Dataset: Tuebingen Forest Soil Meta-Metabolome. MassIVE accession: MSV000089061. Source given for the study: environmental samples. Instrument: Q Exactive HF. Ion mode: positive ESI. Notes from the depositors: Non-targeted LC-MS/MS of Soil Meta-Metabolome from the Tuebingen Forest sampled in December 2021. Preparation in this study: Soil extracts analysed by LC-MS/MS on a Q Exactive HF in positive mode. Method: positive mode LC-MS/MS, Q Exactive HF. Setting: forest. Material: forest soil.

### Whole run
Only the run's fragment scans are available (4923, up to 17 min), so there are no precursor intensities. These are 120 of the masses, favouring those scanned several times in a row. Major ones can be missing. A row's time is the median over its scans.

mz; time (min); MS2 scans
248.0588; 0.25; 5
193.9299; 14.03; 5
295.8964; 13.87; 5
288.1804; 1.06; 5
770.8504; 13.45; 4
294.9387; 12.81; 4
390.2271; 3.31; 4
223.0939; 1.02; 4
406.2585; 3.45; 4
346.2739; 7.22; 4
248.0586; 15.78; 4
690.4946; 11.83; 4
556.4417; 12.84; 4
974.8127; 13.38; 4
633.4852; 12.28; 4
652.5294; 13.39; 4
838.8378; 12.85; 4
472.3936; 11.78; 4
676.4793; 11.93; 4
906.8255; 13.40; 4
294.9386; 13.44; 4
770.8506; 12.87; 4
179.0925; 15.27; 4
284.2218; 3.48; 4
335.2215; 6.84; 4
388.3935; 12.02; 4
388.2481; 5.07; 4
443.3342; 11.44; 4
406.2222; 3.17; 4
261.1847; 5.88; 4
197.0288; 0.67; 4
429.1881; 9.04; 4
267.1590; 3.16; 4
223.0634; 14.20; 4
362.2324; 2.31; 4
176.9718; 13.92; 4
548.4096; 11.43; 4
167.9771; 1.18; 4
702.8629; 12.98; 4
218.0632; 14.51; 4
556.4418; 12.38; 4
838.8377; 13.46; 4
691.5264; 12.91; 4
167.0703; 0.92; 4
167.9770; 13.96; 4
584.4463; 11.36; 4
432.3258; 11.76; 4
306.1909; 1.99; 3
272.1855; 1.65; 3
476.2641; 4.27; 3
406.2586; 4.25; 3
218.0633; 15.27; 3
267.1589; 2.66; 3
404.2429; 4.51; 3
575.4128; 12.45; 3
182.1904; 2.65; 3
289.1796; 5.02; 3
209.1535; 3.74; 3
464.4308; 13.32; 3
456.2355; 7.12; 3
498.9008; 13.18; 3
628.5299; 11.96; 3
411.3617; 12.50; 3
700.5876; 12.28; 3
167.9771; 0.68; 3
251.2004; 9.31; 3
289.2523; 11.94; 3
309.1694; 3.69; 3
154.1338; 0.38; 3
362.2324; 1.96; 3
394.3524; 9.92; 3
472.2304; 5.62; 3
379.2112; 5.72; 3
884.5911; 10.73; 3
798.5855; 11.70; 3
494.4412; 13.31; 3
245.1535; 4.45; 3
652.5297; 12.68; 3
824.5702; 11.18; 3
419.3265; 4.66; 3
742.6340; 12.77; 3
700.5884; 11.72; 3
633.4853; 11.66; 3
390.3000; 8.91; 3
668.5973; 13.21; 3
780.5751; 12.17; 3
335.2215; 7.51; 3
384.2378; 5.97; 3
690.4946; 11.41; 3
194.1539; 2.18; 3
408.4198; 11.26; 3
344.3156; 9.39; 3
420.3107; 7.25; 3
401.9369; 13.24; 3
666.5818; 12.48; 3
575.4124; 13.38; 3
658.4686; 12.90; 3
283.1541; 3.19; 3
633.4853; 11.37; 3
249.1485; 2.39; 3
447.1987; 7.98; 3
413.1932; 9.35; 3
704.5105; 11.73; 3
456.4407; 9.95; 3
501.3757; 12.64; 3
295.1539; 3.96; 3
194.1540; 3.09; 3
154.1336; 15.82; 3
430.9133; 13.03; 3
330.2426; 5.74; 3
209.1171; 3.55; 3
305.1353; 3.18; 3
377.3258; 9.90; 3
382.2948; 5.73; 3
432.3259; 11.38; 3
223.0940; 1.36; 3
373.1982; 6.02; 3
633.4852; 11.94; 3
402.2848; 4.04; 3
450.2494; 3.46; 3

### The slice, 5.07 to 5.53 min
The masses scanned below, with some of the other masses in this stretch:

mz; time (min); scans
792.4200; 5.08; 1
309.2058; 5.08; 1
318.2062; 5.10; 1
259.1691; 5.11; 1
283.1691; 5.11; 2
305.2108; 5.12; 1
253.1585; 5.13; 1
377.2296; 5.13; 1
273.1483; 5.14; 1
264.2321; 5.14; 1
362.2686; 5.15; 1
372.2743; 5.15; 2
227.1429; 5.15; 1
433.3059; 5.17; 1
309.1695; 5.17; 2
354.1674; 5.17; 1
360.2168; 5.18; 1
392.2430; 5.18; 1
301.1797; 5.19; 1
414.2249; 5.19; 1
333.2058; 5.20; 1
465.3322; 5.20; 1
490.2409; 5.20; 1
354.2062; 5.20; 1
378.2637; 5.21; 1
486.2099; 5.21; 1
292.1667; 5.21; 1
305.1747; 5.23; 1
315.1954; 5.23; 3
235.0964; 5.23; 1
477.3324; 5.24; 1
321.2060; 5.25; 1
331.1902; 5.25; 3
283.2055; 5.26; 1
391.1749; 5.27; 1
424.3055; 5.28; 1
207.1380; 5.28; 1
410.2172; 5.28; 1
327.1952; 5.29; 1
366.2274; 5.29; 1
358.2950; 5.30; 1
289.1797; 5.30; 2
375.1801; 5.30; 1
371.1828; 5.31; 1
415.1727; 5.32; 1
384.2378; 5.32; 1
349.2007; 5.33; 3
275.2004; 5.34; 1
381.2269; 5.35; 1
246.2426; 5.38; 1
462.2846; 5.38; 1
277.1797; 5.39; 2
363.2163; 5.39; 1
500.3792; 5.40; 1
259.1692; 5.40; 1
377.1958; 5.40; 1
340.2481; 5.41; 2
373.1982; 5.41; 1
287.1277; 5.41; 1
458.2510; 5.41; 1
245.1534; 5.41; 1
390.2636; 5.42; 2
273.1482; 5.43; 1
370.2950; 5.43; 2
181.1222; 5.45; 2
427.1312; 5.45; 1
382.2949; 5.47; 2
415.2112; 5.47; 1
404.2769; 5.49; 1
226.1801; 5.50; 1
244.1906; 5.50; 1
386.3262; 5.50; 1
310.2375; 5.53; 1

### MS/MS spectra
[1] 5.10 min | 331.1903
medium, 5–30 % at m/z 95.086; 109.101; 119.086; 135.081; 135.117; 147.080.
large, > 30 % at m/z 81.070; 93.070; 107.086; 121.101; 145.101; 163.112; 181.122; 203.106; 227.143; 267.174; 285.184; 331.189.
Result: The ion is C20H27O4+. (p = 1.00)

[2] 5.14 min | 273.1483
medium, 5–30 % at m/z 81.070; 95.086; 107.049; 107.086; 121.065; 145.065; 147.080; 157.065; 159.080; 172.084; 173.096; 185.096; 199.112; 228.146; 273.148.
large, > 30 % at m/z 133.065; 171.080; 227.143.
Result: Assigned product ions: 227.143 C16H19O+, 171.080 C12H11O+, 159.080 C11H11O+, 133.065 C9H9O+. The ion is C17H21O3+. (p = 1.00)

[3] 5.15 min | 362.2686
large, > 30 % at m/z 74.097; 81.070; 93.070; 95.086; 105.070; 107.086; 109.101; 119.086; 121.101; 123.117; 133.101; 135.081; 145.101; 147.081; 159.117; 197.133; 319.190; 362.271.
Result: Peaks explained: 109.101 C8H13+, 107.086 C8H11+, 95.086 C7H11+, 81.070 C6H9+. The ion is C22H36NO3+. (p = 1.00)

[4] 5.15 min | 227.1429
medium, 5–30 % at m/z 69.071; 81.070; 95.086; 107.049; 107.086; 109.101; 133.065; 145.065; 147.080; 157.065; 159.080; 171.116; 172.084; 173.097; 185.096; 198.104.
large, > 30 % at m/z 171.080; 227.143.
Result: The ion is C16H19O+. (p = 1.00)

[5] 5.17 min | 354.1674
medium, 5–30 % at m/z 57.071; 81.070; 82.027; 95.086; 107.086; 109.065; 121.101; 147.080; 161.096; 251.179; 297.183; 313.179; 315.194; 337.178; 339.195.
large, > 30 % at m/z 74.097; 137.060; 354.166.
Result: The ion is C19H25NNaO4+. Another ion of the same compound would help confirm this. (p = 0.97)

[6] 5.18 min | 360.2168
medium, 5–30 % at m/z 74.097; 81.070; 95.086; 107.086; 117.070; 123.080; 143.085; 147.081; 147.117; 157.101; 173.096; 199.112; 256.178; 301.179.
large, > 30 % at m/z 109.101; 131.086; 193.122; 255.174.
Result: Assigned ions: 255.174 C18H23O+, 193.122 C12H17O2+, 109.101 C8H13+, 95.086 C7H11+. C21H30NO4+; most likely C21H26O4 as [M+NH4]+. No structure assigned. (p = 0.81)

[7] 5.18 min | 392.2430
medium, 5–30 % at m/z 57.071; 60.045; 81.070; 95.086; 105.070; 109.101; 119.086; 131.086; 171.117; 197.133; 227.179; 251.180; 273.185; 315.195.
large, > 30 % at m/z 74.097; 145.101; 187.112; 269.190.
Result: Assigned product ions: 269.190 C19H25O+, 187.112 C13H15O+. The ion is C22H34NO5+. (p = 1.00)

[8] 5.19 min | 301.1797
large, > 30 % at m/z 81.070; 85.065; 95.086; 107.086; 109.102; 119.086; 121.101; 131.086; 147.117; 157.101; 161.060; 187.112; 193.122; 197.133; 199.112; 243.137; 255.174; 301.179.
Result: Fragments: 255.174 C18H23O+, 243.137 C16H19O2+, 109.102 C8H13+, 85.065 C5H9O+. The ion is C19H25O3+. (p = 0.99)

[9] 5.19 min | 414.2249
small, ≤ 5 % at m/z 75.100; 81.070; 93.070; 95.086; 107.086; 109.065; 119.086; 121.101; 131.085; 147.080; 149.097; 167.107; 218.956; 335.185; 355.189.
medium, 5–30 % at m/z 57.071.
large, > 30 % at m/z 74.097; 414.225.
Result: The ion is C22H33NNaO5+. Another ion of the same compound would help confirm this. (p = 0.95)

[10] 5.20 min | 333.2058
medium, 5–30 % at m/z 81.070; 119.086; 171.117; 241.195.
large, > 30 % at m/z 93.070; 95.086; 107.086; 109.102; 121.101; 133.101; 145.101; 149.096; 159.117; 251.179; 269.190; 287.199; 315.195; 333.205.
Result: Peaks explained: 315.195 C20H27O3+, 269.190 C19H25O+, 107.086 C8H11+, 95.086 C7H11+. The ion is C20H29O4+. (p = 1.00)

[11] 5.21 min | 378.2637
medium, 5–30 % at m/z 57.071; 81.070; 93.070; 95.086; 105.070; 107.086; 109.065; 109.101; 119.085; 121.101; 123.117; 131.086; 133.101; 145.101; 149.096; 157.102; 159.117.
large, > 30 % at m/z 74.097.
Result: Assigned product ions: 119.085 C9H11+, 109.101 C8H13+, 107.086 C8H11+, 95.086 C7H11+, 81.070 C6H9+, 74.097 C4H12N+. The ion is C22H36NO4+. (p = 1.00)

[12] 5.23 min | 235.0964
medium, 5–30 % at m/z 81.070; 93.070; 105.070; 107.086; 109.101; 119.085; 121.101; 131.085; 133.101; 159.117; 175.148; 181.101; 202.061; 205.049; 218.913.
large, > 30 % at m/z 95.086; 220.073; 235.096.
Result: C13H15O4+; most likely C13H14O4 as [M+H]+. No structure assigned. (p = 0.94)

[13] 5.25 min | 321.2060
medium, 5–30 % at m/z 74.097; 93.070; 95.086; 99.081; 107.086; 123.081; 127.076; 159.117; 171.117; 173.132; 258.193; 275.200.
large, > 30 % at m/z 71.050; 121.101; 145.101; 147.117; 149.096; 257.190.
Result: Peaks explained: 257.190 C18H25O+, 149.096 C10H13O+, 71.050 C4H7O+. The ion is C19H29O4+. (p = 0.99)

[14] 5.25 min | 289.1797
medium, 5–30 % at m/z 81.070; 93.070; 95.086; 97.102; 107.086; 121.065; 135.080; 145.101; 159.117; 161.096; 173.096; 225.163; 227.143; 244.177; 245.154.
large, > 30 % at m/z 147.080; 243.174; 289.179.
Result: Fragment formulas: 243.174 C17H23O+, 225.163 C17H21+, 173.096 C12H13O+, 161.096 C11H13O+, 121.065 C8H9O+, 97.102 C7H13+. The ion is C18H25O3+. (p = 1.00)

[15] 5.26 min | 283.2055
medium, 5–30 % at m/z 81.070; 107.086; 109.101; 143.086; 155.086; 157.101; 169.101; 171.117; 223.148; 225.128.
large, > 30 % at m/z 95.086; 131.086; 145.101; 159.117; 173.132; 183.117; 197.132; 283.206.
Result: Fragment formulas: 197.132 C15H17+, 183.117 C14H15+, 95.086 C7H11+, 81.070 C6H9+. The ion is C20H27O+. (p = 1.00)

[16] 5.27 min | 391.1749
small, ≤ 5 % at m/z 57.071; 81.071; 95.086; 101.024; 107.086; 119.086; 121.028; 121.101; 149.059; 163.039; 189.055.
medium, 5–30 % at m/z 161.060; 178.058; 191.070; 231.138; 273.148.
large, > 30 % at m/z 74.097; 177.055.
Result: Peaks explained: 273.148 C17H21O3+, 231.138 C15H19O2+, 191.070 C11H11O3+, 189.055 C11H9O3+, 177.055 C10H9O3+, 161.060 C10H9O2+. C21H27O7+; most likely C21H26O7 as [M+H]+. No structure assigned. (p = 0.94)

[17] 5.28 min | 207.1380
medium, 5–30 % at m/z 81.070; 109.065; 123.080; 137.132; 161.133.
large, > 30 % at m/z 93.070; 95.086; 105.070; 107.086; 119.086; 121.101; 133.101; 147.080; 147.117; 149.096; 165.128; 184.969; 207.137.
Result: The ion is C13H19O2+. (p = 1.00)

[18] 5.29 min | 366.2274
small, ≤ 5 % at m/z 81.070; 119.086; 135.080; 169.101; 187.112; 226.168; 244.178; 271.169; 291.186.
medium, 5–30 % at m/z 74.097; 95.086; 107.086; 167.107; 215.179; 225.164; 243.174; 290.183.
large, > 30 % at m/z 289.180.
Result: Fragment formulas: 289.180 C18H25O3+, 243.174 C17H23O+. The ion is C20H32NO5+. (p = 1.00)

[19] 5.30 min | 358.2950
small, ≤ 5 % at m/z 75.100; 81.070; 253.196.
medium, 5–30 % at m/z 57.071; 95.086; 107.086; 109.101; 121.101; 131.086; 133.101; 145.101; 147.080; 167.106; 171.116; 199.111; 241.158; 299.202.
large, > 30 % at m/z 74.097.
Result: Peaks explained: 107.086 C8H11+, 74.097 C4H12N+. Tentative composition C20H40NO4+. (p = 0.84)

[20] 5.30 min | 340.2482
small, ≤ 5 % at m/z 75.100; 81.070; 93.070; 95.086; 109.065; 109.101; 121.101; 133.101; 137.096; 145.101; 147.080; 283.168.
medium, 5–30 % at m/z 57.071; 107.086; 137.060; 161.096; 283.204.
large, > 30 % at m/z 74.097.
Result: Fragment formulas: 161.096 C11H13O+, 137.060 C8H9O2+, 57.071 C4H9+. The ion is C19H34NO4+. (p = 1.00)

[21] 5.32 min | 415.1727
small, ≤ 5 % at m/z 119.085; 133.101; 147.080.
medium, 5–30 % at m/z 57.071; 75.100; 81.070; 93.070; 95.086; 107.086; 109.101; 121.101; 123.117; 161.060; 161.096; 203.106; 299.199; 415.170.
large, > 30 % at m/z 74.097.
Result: Tentative composition C21H28NaO7+. Another ion of the same compound would help confirm this. Much of the strong signal is not assigned to this ion.

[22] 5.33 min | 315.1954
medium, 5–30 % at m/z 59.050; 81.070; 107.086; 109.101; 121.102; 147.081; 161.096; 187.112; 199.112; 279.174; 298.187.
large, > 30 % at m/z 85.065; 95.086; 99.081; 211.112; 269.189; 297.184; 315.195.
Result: Peaks explained: 297.184 C20H25O2+, 211.112 C15H15O+. The ion is C20H27O3+. (p = 0.99)

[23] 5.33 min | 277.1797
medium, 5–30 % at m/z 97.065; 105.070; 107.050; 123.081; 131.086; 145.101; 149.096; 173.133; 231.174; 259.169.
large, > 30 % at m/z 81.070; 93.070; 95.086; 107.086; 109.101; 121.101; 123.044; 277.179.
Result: Assigned ions: 123.044 C7H7O2+, 95.086 C7H11+. The ion is C17H25O3+. (p = 1.00)

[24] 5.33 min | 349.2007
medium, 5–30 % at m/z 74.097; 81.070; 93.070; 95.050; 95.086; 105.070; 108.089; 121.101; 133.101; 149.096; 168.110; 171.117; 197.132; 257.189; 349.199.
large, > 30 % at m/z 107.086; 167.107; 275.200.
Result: Fragment formulas: 167.107 C10H15O2+, 107.086 C8H11+. The ion is C20H29O5+. (p = 1.00)

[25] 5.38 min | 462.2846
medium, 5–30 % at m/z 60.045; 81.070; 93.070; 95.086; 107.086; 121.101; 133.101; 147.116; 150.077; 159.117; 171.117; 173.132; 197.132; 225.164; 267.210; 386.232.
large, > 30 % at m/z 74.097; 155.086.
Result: Peaks explained: 225.164 C17H21+, 155.086 C12H11+, 74.097 C4H12N+. C26H40NO6+; most likely C26H39NO6 as [M+H]+. No structure assigned. (p = 0.79)

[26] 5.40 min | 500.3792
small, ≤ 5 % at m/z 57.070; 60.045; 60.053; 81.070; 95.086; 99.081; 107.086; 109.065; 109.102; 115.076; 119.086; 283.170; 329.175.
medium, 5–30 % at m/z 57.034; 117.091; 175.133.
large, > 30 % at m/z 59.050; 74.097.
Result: Fragments: 175.133 C9H19O3+, 117.091 C6H13O2+, 107.086 C8H11+, 59.050 C3H7O+, 57.070 C4H9+, 57.034 C3H5O+. The ion is C24H54NO9+. (p = 0.97) Likely class: Organooxygen compounds.

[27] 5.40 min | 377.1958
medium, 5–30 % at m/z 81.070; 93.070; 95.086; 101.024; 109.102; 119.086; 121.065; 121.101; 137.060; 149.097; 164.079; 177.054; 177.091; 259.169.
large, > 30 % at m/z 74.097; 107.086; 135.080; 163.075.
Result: Fragment formulas: 163.075 C10H11O2+, 135.080 C9H11O+, 107.086 C8H11+. C21H29O6+; most likely C21H28O6 as [M+H]+. No structure assigned. (p = 0.96).
Ranked candidates for C21H28O6 [M+H]+: CC1(COC(=O)CCC(=O)O)CCCC2(C)C3CCC(=O)C=C3C(=O)CC12: 12%; other: 88%

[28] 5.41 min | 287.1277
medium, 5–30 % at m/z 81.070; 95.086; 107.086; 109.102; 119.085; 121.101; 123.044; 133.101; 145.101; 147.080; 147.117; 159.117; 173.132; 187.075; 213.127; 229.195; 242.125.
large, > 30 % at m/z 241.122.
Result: Assigned product ions: 241.122 C16H17O2+, 213.127 C15H17O+, 107.086 C8H11+, 95.086 C7H11+. The ion is C17H19O4+. (p = 1.00)

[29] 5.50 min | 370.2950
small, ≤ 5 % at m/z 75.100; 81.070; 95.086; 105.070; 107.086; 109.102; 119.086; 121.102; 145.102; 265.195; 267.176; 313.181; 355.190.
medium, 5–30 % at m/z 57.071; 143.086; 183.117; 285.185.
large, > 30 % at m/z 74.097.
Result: Fragments: 183.117 C14H15+, 57.071 C4H9+. The ion is C21H40NO4+. (p = 0.99)

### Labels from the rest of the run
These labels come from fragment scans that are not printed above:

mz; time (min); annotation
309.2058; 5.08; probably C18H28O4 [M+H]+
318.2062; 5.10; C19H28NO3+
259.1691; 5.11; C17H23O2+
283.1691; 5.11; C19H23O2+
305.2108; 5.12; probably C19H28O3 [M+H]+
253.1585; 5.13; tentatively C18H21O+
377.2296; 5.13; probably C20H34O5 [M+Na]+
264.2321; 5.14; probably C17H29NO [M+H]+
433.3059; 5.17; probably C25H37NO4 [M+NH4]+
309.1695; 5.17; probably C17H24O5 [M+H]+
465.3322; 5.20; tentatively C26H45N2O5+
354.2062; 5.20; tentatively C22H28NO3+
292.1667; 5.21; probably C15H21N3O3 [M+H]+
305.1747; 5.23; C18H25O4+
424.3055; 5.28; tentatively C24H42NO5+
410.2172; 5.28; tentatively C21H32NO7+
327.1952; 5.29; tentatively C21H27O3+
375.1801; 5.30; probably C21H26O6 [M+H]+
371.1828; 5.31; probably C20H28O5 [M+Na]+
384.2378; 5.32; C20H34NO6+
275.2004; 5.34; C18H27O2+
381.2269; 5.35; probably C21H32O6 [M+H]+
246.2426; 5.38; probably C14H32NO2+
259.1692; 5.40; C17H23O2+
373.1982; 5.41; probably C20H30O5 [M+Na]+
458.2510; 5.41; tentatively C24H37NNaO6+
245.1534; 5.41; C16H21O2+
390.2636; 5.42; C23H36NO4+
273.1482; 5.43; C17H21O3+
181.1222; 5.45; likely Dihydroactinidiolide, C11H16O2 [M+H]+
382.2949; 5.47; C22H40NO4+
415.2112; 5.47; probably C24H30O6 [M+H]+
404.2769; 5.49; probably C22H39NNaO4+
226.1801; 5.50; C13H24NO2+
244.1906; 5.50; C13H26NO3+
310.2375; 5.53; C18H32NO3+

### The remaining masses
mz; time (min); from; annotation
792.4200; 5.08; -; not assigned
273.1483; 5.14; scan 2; C17H21O3+
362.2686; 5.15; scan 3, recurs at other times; C22H36NO3+ (perhaps background, or a peak's tail)
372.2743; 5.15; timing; probably [M+NH4]+ of the molecule that gives 377.2296 (C20H34O5)
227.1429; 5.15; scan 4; C16H19O+
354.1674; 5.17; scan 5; probably C19H25NNaO4+
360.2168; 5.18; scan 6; probably C21H26O4 [M+NH4]+
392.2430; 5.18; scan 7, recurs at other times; C22H34NO5+ (perhaps background, or a peak's tail)
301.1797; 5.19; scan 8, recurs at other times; C19H25O3+ (perhaps background, or a peak's tail)
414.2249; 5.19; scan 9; probably C22H33NNaO5+
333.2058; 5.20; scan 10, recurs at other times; C20H29O4+ (perhaps background, or a peak's tail)
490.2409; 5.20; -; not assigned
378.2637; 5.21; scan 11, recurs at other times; C22H36NO4+ (perhaps background, or a peak's tail)
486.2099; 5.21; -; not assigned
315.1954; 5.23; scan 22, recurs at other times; C20H27O3+ (perhaps background, or a peak's tail)
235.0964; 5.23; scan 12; probably C13H14O4 [M+H]+
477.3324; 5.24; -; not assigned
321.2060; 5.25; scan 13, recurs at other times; C19H29O4+ (perhaps background, or a peak's tail)
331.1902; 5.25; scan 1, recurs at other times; C20H27O4+ (perhaps background, or a peak's tail)
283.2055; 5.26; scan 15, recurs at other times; C20H27O+ (perhaps background, or a peak's tail)
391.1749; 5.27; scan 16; probably C21H26O7 [M+H]+
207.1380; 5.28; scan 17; C13H19O2+
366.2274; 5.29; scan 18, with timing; probably [M+NH4]+ of the molecule that gives 371.1828 (C20H28O5)
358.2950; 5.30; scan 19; tentatively C20H40NO4+
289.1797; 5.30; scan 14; C18H25O3+
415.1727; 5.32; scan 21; tentatively C21H28NaO7+ (the spectrum may be mixed)
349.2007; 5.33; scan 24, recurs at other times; C20H29O5+ (perhaps background, or a peak's tail)
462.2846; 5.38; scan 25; probably C26H39NO6 [M+H]+
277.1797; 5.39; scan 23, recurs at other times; C17H25O3+ (perhaps background, or a peak's tail)
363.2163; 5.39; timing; probably [M+H-H2O]+ of the molecule that gives 381.2269 (C21H32O6)
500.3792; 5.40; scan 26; C24H54NO9+
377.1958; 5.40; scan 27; probably C21H28O6 [M+H]+
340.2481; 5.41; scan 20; C19H34NO4+
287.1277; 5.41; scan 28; C17H19O4+
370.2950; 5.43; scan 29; C21H40NO4+
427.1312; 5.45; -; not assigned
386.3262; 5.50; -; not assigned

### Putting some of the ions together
- At 5.13 min, 2 masses probably come from one molecule, C20H34O5: 377.2296 [M+Na]+ and 372.2743 [M+NH4]+.
- At 5.31 min, 2 masses probably come from one molecule, C20H28O5: 371.1828 [M+Na]+ and 366.2274 [M+NH4]+.
- At 5.35 min, 2 masses probably come from one molecule, C21H32O6: 381.2269 [M+H]+ and 363.2163 [M+H-H2O]+.